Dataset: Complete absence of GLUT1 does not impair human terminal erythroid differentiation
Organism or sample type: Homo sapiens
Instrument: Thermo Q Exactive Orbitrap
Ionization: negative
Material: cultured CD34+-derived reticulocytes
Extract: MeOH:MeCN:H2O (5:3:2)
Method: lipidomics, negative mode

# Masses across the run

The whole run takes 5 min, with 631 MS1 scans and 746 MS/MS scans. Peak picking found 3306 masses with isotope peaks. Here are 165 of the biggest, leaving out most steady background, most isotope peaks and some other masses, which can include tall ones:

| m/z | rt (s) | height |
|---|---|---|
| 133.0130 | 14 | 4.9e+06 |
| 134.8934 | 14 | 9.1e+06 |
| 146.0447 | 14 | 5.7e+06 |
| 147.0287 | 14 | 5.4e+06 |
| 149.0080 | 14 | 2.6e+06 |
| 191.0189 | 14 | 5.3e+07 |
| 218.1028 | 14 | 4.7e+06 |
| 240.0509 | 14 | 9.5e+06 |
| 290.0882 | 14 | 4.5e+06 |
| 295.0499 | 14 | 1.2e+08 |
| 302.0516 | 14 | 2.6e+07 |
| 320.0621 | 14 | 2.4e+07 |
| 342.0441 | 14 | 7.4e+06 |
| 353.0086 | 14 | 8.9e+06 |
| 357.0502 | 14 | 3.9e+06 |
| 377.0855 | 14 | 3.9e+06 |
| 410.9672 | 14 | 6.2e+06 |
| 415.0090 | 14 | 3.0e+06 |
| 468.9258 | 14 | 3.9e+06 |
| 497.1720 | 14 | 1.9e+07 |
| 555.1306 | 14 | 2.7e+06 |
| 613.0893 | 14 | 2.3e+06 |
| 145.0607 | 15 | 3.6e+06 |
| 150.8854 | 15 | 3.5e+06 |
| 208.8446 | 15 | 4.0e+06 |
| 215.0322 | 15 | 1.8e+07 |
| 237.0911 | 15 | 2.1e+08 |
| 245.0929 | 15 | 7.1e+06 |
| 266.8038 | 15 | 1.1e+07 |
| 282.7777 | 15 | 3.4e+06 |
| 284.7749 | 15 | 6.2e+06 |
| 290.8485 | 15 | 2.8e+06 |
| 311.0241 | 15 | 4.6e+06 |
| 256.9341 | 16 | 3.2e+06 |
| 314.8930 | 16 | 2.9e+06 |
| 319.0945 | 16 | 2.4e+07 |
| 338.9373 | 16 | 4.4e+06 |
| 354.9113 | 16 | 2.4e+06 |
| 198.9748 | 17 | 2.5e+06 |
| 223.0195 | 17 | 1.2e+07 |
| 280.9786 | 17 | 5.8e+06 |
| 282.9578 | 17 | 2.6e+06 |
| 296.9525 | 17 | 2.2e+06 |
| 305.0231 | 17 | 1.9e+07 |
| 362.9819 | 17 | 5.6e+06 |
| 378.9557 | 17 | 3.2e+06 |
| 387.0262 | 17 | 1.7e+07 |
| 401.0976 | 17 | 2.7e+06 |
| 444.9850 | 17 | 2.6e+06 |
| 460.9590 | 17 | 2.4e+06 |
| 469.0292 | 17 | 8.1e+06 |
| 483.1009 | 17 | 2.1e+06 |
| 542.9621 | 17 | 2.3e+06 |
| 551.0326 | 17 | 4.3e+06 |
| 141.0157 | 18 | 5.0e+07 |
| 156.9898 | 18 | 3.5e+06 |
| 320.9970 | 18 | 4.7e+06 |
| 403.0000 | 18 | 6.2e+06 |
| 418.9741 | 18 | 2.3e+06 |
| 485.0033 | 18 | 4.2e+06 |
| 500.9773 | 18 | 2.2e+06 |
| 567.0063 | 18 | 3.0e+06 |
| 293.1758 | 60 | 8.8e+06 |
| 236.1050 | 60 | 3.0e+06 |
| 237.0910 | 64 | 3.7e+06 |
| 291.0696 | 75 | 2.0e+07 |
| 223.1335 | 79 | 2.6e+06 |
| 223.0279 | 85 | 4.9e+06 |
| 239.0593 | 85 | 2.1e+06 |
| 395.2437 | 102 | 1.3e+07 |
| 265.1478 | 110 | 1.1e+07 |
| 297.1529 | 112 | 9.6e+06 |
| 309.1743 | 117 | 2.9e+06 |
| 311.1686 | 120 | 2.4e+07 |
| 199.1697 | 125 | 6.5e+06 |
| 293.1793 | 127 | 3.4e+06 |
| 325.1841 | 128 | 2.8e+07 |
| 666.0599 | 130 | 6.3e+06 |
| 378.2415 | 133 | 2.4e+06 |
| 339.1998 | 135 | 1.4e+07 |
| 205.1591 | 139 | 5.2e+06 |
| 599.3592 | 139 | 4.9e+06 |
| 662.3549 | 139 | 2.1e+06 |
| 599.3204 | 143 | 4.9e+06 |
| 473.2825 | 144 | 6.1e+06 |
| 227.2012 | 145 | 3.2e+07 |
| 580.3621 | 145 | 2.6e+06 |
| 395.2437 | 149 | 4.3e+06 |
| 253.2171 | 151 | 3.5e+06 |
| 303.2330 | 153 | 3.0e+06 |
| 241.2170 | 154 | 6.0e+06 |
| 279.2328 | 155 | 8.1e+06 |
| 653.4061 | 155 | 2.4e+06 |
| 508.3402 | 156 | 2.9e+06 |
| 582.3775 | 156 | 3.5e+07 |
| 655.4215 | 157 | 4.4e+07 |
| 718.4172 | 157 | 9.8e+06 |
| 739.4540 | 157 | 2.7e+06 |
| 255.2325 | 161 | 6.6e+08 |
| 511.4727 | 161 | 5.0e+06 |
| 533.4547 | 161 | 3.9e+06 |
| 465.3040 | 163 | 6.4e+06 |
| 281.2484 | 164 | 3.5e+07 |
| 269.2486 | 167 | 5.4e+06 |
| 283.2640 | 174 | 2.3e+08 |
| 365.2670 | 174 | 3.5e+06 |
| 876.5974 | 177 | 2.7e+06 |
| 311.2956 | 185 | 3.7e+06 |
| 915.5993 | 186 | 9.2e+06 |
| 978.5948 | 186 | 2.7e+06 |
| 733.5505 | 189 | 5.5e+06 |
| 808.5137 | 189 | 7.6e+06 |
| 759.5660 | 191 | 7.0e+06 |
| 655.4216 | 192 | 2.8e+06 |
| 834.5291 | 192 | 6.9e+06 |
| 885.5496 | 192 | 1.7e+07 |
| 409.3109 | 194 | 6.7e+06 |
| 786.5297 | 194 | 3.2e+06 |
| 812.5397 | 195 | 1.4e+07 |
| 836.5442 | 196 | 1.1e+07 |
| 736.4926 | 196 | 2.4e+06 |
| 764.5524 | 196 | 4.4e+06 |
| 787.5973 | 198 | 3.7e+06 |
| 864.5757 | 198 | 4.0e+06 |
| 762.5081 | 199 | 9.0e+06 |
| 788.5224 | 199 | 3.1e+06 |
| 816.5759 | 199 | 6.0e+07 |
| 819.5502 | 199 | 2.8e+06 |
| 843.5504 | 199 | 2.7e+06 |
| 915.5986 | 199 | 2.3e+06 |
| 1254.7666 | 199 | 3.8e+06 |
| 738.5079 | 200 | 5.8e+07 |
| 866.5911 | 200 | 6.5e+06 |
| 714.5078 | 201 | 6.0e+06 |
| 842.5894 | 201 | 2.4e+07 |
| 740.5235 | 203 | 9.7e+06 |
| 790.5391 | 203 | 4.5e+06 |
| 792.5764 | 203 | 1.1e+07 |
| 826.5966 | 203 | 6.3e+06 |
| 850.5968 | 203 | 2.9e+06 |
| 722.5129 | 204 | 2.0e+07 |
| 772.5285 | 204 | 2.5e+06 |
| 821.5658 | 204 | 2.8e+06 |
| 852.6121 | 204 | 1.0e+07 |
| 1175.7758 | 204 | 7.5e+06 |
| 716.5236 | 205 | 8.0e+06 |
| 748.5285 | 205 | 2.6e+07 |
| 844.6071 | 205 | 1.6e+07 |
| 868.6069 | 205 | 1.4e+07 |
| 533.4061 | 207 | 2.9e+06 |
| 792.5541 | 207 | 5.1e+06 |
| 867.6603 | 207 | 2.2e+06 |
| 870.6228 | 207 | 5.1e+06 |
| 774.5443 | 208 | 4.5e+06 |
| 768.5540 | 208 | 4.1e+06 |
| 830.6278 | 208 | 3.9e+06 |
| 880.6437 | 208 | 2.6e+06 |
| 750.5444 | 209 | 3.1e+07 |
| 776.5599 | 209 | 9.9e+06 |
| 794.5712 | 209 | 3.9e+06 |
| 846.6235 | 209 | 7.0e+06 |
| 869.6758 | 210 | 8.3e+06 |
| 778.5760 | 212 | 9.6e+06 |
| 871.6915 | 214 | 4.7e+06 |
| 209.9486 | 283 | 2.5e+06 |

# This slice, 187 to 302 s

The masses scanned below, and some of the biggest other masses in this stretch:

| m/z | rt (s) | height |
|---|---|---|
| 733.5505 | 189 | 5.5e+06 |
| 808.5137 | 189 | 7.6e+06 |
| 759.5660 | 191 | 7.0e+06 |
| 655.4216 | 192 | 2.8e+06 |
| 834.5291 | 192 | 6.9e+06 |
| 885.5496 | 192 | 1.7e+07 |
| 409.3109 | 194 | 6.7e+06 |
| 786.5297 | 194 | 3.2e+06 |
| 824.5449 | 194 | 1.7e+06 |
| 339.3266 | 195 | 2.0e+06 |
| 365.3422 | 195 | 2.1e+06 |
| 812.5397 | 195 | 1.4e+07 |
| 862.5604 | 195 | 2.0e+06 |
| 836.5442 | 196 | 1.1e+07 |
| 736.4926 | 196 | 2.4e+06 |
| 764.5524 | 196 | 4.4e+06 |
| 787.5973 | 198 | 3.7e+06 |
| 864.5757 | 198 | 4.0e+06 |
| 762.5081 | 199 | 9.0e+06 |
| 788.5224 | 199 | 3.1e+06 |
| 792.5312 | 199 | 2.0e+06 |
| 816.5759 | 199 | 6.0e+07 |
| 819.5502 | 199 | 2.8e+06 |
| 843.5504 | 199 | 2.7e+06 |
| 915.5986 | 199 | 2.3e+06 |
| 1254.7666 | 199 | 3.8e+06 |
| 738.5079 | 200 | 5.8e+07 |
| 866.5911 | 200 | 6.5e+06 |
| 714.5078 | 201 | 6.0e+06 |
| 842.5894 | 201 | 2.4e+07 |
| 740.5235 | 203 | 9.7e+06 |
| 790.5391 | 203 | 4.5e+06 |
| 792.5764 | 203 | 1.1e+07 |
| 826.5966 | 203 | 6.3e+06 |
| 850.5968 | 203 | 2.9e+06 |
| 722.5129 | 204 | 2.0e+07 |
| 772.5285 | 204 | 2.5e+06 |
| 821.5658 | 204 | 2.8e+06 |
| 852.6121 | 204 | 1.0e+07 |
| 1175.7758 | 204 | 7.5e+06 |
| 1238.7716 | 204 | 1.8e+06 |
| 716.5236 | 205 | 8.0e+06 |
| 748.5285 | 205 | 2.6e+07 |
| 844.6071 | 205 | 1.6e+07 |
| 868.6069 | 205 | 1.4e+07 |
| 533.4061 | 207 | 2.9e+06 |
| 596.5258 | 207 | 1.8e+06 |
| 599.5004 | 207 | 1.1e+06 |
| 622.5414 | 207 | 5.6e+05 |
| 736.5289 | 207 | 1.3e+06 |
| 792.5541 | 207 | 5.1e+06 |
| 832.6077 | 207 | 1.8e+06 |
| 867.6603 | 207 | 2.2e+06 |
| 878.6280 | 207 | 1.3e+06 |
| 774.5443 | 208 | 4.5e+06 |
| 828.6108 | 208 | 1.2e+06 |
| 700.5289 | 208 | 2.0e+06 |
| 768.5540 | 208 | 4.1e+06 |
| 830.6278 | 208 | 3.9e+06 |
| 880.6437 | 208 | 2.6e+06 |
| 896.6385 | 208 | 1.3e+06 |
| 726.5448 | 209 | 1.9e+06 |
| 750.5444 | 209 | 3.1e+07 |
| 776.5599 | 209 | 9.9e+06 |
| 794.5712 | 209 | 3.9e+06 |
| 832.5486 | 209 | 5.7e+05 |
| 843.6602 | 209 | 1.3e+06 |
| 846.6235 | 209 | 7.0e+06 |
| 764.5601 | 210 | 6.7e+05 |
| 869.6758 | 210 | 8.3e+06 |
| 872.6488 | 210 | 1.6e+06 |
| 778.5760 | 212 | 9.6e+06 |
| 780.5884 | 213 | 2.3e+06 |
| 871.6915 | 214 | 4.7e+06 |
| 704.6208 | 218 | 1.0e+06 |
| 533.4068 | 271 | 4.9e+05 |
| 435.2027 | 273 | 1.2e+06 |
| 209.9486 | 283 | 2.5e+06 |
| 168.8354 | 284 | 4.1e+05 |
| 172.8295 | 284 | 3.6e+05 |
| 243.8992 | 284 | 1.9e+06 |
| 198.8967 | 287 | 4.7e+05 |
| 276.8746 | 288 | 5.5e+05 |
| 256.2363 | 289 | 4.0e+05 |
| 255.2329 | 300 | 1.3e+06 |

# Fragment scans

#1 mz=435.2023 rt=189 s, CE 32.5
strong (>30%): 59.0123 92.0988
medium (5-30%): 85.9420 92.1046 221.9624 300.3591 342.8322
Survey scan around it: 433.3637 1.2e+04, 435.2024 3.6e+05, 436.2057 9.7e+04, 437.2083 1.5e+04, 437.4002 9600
Ion formula probably C23H31O8-. Much of the strong signal is not assigned to this ion.

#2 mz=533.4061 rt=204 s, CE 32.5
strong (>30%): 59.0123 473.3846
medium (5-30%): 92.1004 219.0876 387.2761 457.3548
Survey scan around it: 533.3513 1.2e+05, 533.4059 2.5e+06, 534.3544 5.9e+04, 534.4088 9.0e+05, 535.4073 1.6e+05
Neutral losses: C2H4O2 to 473.3846. Ranked ion formulas (unconfirmed): C30H53N4O4-, score 0.15. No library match.

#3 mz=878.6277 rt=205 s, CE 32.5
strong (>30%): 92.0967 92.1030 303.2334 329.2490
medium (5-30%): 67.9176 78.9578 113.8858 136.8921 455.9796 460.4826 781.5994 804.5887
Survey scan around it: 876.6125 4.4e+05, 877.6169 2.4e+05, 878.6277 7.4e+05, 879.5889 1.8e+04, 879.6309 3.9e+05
Ion formula probably C50H89NO9P-. Likely class: Glycerophospholipids.
Annotated peaks: 78.9578 = O3P-; 781.5994 = C45H84NO7P-•; 804.5887 = C47H83NO7P-

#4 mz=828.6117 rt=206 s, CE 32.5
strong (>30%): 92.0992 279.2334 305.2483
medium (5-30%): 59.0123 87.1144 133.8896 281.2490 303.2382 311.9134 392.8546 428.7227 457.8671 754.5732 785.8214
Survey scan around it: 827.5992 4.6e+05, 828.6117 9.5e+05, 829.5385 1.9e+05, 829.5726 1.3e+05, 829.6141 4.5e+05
Likely formula C44H84NO7P ([M+CH3COO]-, ion C46H87NO9P-).

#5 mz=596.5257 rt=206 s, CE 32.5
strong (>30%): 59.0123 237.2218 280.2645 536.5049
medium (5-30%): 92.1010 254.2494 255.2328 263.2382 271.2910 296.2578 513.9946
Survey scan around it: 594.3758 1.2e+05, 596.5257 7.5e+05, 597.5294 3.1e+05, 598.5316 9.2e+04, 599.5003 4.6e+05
A weak lead: Cer 34:1;O2, C34H67NO3, [M+CH3COO]-.
Annotated peaks: 237.2218 = C16H29O-; 255.2328 = C16H31O2-; 280.2645 = C18H34NO-; 296.2578 = C18H34NO2-; 536.5049 = C34H66NO3-

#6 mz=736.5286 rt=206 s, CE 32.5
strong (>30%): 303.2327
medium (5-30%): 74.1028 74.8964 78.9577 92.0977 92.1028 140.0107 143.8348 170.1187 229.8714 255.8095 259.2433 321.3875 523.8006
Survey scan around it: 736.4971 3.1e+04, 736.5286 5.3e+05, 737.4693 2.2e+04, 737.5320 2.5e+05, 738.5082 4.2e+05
Likely formula C42H76NO7P ([M-H]-, ion C42H75NO7P-). Likely class: Glycerophospholipids.
Annotated peaks: 140.0107 = C2H7NO4P-; 170.1187 = C9H16NO2-; 303.2327 = C20H31O2-

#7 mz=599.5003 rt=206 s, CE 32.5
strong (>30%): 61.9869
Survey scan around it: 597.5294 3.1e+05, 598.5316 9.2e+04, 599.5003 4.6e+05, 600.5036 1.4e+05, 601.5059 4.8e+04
Comes out with scan 5, and together they fit one molecule, C34H67NO3, as [M+CH3COO]- there and [M+NO3]- here. Going by this scan only: Likely inorganic or metal-containing ion.

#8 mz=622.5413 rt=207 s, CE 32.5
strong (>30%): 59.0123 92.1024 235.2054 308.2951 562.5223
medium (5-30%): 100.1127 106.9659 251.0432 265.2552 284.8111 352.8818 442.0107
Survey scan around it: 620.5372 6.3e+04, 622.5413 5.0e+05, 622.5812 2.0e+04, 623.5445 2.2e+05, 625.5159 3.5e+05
Ion formula probably C38H72NO5-. A better scan would help confirm this.

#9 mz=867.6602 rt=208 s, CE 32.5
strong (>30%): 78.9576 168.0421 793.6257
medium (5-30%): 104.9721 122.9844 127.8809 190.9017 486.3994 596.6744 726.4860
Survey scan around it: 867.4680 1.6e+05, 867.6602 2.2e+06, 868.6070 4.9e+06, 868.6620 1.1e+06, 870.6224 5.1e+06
Ion formula C49H92N2O8P-; adduct and structure open.

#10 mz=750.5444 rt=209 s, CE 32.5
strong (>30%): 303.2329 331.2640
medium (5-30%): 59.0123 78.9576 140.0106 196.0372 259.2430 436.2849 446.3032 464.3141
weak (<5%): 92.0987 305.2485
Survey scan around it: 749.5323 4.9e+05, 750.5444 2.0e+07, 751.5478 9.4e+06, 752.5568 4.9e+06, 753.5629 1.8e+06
Probably PE O-38:5, C43H78NO7P, as [M-H]-.
Annotated peaks: 140.0106 = C2H7NO4P-; 196.0372 = C5H11NO5P-; 259.2430 = C19H31-; 303.2329 = C20H31O2-; 305.2485 = C20H33O2-; 331.2640 = C22H35O2-; 446.3032 = C23H45NO5P-; 464.3141 = C23H47NO6P-

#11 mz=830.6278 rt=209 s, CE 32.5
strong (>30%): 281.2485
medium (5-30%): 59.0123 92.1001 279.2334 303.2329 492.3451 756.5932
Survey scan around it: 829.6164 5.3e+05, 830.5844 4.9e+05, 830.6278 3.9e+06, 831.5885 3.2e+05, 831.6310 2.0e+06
Level 3: C44H86NO7P | [M+CH3COO]- | PC O-36:2 or isomer. Compound class: ether phosphatidylcholine.
Annotated peaks: 281.2485 = C18H33O2-; 303.2329 = C20H31O2-

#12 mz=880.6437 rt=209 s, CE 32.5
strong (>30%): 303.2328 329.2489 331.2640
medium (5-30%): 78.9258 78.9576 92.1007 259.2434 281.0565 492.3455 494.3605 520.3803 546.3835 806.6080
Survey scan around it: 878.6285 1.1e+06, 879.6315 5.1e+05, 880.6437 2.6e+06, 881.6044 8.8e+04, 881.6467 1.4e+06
A weak lead: PC O-40:5, C48H88NO7P, [M+CH3COO]-.
Annotated peaks: 281.0565 = C13H14O5P-; 303.2328 = C20H31O2-; 331.2640 = C22H35O2-; 492.3455 = C25H51NO6P-; 494.3605 = C25H53NO6P-

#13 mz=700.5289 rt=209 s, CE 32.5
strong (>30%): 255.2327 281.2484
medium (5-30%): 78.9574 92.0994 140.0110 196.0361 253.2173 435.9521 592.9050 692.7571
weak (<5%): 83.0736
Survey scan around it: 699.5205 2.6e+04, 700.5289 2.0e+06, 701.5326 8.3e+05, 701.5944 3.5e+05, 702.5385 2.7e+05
Likely formula C39H76NO7P ([M-H]-, ion C39H75NO7P-). Likely class: Glycerophospholipids.
Annotated peaks: 140.0110 = C2H7NO4P-; 253.2173 = C16H29O2-; 255.2327 = C16H31O2-; 281.2484 = C18H33O2-

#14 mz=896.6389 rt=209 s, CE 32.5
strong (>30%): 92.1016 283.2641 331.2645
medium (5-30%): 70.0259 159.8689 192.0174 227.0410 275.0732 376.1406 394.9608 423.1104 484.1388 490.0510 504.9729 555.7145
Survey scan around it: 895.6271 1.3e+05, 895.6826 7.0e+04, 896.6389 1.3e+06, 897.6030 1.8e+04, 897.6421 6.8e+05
Ion formula probably C50H91NO10P-.
Annotated peaks: 283.2641 = C18H35O2-

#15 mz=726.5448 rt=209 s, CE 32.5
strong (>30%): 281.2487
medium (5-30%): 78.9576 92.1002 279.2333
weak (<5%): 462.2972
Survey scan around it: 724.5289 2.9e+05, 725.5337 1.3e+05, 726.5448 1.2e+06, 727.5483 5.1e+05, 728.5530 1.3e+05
[M-H]- of PE O-36:3, C41H78NO7P.
Annotated peaks: 281.2487 = C18H33O2-; 462.2972 = C23H45NO6P-

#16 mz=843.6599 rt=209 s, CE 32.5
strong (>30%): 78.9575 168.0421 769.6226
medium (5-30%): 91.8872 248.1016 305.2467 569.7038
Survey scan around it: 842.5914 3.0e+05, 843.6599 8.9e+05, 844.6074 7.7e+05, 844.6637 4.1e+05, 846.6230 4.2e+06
Ion formula probably C47H92N2O8P-. Likely class: Sphingolipids.
Annotated peaks: 168.0421 = C4H11NO4P-; 305.2467 = C20H33O2-; 769.6226 = C44H86N2O6P-

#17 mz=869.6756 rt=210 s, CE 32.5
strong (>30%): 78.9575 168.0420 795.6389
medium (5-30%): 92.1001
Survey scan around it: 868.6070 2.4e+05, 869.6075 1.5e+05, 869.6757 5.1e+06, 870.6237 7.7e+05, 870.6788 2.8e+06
Ion formula C49H94N2O8P-; adduct and structure open. Likely class: Sphingolipids.
Annotated peaks: 168.0420 = C4H11NO4P-; 795.6389 = C46H88N2O6P-

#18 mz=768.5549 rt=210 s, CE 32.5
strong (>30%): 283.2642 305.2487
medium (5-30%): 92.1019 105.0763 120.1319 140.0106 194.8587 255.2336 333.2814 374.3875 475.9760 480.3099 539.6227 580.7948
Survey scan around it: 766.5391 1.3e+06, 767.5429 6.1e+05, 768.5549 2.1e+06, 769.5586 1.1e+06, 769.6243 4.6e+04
PE 18:0_20:3, C43H80NO8P, [M-H]-; phosphatidylethanolamine by its class-specific fragments. Chain lengths come from the fragments; sn-positions and double-bond positions are open.
Annotated peaks: 140.0106 = C2H7NO4P-; 283.2642 = C18H35O2-; 305.2487 = C20H33O2-

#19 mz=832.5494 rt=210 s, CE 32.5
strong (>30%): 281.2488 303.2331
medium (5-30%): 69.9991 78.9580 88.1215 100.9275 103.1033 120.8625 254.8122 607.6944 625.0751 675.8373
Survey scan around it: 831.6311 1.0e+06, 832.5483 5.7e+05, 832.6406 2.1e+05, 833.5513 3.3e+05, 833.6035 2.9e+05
Comes out with scan 10, and together they fit one molecule, C43H78NO7P, as [M-H]- there and [M-H+CH3COONa]- here. Without that clue: Ion formula probably C47H79NO9P-.

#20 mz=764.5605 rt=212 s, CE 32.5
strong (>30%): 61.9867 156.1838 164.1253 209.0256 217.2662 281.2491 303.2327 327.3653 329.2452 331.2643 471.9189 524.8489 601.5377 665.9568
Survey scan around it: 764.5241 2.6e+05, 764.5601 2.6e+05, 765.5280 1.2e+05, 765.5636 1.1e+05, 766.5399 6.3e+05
Ion formula probably C44H79NO7P-. The spectrum may be mixed.

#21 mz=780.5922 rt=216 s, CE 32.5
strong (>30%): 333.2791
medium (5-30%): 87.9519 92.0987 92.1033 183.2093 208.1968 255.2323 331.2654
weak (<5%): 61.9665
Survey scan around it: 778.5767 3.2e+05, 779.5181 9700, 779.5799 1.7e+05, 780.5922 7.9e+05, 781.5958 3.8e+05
Likely formula C45H84NO7P ([M-H]-, ion C45H83NO7P-). Likely class: Glycerophospholipids. A better scan would help confirm this.
Annotated peaks: 255.2323 = C16H31O2-; 333.2791 = C22H37O2-

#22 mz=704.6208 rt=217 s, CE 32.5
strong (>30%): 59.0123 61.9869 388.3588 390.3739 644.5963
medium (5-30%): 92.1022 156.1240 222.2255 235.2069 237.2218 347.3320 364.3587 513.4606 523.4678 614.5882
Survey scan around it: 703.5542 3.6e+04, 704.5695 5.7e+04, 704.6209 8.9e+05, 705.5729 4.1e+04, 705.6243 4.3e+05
Ion formula C44H82NO5-; adduct and structure open. Likely class: Sphingolipids.
Annotated peaks: 235.2069 = C16H27O-; 237.2218 = C16H29O-; 347.3320 = C24H43O-; 390.3739 = C26H48NO-; 614.5882 = C41H76NO2-; 644.5963 = C42H78NO3-

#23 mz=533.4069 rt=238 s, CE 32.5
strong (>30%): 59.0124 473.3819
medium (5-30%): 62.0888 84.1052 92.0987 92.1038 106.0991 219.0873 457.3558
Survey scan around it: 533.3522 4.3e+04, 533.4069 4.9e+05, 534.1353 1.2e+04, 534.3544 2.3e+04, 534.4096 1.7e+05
Ion formula probably C30H53N4O4-. A better scan would help confirm this.
Annotated peaks: 106.0991 = C3H12N3O-; 219.0873 = C10H11N4O2-; 457.3558 = C29H47NO3-•
Structure candidates for C30H54N4O4 [M-H]-, most likely first: CNCC(CCC1CCC(O)C(C)N1)CC1C#CCC2CC(C)(CCN2)NCC(O)(CC(=O)O)CCCC1: 16%; none of these: 84%

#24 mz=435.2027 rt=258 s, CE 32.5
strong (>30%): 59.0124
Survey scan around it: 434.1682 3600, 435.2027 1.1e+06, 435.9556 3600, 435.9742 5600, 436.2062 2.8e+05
Ion formula probably C23H31O8-.

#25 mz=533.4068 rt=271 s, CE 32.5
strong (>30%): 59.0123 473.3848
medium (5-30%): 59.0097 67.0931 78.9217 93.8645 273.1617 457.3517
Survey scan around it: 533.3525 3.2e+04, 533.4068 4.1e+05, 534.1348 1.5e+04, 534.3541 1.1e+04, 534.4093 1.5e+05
Neutral losses: C2H4O2 to 473.3848. Ranked ion formulas (unconfirmed): C30H53N4O4-, score 0.13. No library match.

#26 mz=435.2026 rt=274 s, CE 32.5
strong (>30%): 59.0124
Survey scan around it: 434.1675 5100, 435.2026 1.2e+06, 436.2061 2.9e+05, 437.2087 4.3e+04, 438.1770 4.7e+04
Ion formula probably C23H31O8-. A better scan would help confirm this.

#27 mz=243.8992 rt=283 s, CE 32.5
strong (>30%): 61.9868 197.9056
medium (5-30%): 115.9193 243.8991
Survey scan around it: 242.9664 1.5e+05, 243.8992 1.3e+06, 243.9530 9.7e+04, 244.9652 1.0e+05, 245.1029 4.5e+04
Likely inorganic or metal-containing ion. A better scan would help confirm this.

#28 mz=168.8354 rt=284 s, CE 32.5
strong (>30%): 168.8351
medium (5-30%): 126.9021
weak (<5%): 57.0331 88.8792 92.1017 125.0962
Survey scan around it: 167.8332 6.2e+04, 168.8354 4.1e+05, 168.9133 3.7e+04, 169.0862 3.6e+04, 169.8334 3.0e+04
Likely inorganic or metal-containing ion. A better scan would help confirm this.

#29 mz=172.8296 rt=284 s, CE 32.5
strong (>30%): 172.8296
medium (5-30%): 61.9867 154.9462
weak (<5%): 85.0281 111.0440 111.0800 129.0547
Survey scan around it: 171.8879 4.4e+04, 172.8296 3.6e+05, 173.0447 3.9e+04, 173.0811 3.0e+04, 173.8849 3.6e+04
Likely inorganic or metal-containing ion.

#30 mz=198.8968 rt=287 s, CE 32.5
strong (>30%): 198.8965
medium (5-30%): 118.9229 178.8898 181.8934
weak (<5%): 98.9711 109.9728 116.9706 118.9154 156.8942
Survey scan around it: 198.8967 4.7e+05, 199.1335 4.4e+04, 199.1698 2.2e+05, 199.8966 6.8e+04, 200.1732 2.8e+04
Likely inorganic or metal-containing ion.

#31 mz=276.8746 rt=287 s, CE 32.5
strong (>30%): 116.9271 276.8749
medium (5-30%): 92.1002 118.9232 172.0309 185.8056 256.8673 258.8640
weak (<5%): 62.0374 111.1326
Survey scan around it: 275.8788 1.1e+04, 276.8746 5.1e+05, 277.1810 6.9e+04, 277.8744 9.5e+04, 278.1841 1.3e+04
Likely inorganic or metal-containing ion.

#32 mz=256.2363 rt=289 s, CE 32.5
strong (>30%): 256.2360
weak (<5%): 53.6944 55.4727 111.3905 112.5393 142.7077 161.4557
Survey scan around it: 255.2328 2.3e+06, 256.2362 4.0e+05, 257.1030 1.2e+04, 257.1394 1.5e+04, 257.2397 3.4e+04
Ion formula probably C16H31O2-. What was isolated is the M+1 isotope of that ion.

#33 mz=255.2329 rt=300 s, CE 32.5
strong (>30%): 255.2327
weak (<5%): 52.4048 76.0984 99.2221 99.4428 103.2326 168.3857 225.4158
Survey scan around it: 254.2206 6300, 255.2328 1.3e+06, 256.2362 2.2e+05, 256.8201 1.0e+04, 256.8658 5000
Ion formula C16H31O2-; adduct and structure open. A better scan would help confirm this.

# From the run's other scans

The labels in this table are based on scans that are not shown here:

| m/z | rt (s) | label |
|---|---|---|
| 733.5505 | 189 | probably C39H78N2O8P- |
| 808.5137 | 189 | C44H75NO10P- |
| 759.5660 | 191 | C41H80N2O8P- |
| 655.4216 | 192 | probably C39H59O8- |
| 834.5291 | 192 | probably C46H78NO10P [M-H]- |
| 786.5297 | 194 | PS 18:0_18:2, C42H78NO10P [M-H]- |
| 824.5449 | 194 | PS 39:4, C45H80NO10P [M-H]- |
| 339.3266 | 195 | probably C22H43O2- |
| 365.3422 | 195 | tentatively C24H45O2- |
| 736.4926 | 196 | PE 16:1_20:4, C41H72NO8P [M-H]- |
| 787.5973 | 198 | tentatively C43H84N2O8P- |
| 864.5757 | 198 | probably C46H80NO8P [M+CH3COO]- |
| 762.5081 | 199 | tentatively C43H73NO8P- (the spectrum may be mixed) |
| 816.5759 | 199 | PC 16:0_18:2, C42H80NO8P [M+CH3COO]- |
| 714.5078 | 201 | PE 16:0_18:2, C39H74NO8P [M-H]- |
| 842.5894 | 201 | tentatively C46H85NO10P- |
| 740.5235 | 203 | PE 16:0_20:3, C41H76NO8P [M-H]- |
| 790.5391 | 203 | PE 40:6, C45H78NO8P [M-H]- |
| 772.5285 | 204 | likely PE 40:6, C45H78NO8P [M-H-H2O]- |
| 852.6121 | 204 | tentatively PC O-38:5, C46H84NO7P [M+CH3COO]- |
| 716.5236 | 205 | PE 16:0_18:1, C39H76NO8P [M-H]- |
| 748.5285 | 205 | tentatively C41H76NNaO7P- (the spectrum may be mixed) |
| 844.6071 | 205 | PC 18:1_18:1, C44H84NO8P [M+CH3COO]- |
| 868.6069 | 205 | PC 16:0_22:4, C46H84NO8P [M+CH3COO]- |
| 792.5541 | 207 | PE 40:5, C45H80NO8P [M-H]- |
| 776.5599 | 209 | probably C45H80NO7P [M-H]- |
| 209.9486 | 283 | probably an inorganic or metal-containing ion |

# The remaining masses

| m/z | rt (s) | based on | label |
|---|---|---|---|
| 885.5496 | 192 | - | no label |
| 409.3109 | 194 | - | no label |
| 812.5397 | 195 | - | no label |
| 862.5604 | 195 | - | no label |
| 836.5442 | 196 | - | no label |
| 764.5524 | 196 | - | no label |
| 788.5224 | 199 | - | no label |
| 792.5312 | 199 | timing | probably [M+Cl]- of the molecule that gives 816.5759 (PC 16:0_18:2) |
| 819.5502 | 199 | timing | probably [M+NO3]- of the molecule that gives 816.5759 (PC 16:0_18:2) |
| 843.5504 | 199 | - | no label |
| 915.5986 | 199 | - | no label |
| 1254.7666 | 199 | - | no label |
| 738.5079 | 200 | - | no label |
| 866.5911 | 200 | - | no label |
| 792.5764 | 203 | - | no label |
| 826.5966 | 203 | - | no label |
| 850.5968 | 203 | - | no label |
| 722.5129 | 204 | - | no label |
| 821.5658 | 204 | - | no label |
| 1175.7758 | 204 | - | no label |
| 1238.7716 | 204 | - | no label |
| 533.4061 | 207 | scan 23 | tentatively C30H53N4O4- |
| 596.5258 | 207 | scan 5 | tentatively Cer 34:1;O2, C34H67NO3 [M+CH3COO]- |
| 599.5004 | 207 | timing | probably [M+NO3]- of the molecule that gives 596.5258 (tentatively Cer 34:1;O2) |
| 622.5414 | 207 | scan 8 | tentatively C38H72NO5- |
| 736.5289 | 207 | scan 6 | probably C42H76NO7P [M-H]- |
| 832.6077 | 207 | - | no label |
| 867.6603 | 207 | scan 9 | probably C49H92N2O8P- |
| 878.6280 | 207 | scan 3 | tentatively C50H89NO9P- |
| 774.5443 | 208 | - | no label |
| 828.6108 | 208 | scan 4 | probably C44H84NO7P [M+CH3COO]- |
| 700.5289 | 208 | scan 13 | probably C39H76NO7P [M-H]- |
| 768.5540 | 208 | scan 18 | PE 18:0_20:3, C43H80NO8P [M-H]- |
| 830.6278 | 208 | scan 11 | tentatively PC O-36:2 or an isomer, C44H86NO7P [M+CH3COO]- |
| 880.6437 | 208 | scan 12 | tentatively PC O-40:5, C48H88NO7P [M+CH3COO]- |
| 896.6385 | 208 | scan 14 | tentatively C50H91NO10P- |
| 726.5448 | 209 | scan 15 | PE O-36:3, C41H78NO7P [M-H]- |
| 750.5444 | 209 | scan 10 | likely PE O-38:5, C43H78NO7P [M-H]- |
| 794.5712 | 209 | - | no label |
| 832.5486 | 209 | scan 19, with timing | tentatively C47H79NO9P-, though it may just be [M-H+CH3COONa]- of the molecule that gives 750.5444 (likely PE O-38:5) |
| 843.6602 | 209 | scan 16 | tentatively C47H92N2O8P- |
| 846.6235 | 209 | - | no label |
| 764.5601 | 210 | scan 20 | tentatively C44H79NO7P- (the spectrum may be mixed) |
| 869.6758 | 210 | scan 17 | C49H94N2O8P- |
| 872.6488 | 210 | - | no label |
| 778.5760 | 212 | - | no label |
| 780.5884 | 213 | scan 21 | probably C45H84NO7P [M-H]- |
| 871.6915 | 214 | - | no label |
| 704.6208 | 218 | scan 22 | C44H82NO5- |
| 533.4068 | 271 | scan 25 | no label |
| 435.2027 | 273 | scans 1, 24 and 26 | tentatively C23H31O8- (the spectrum may be mixed) |
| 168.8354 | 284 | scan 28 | probably an inorganic or metal-containing ion |
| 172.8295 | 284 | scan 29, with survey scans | probably an isotope peak of 170.8324 |
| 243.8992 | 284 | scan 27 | probably an inorganic or metal-containing ion |
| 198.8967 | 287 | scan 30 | probably an inorganic or metal-containing ion |
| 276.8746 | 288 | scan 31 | probably an inorganic or metal-containing ion |
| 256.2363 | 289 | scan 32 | perhaps an isotope peak of C16H31O2- |
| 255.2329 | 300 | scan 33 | probably C16H31O2- |

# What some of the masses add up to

- At 199 s, 3 masses probably come from one molecule, PC 16:0_18:2 (C42H80NO8P): 816.5759 [M+CH3COO]-, 792.5312 [M+Cl]- and 819.5502 [M+NO3]-.
- At 207 s, 2 masses probably come from one molecule, tentatively Cer 34:1;O2 (C34H67NO3): 596.5258 [M+CH3COO]- and 599.5004 [M+NO3]-.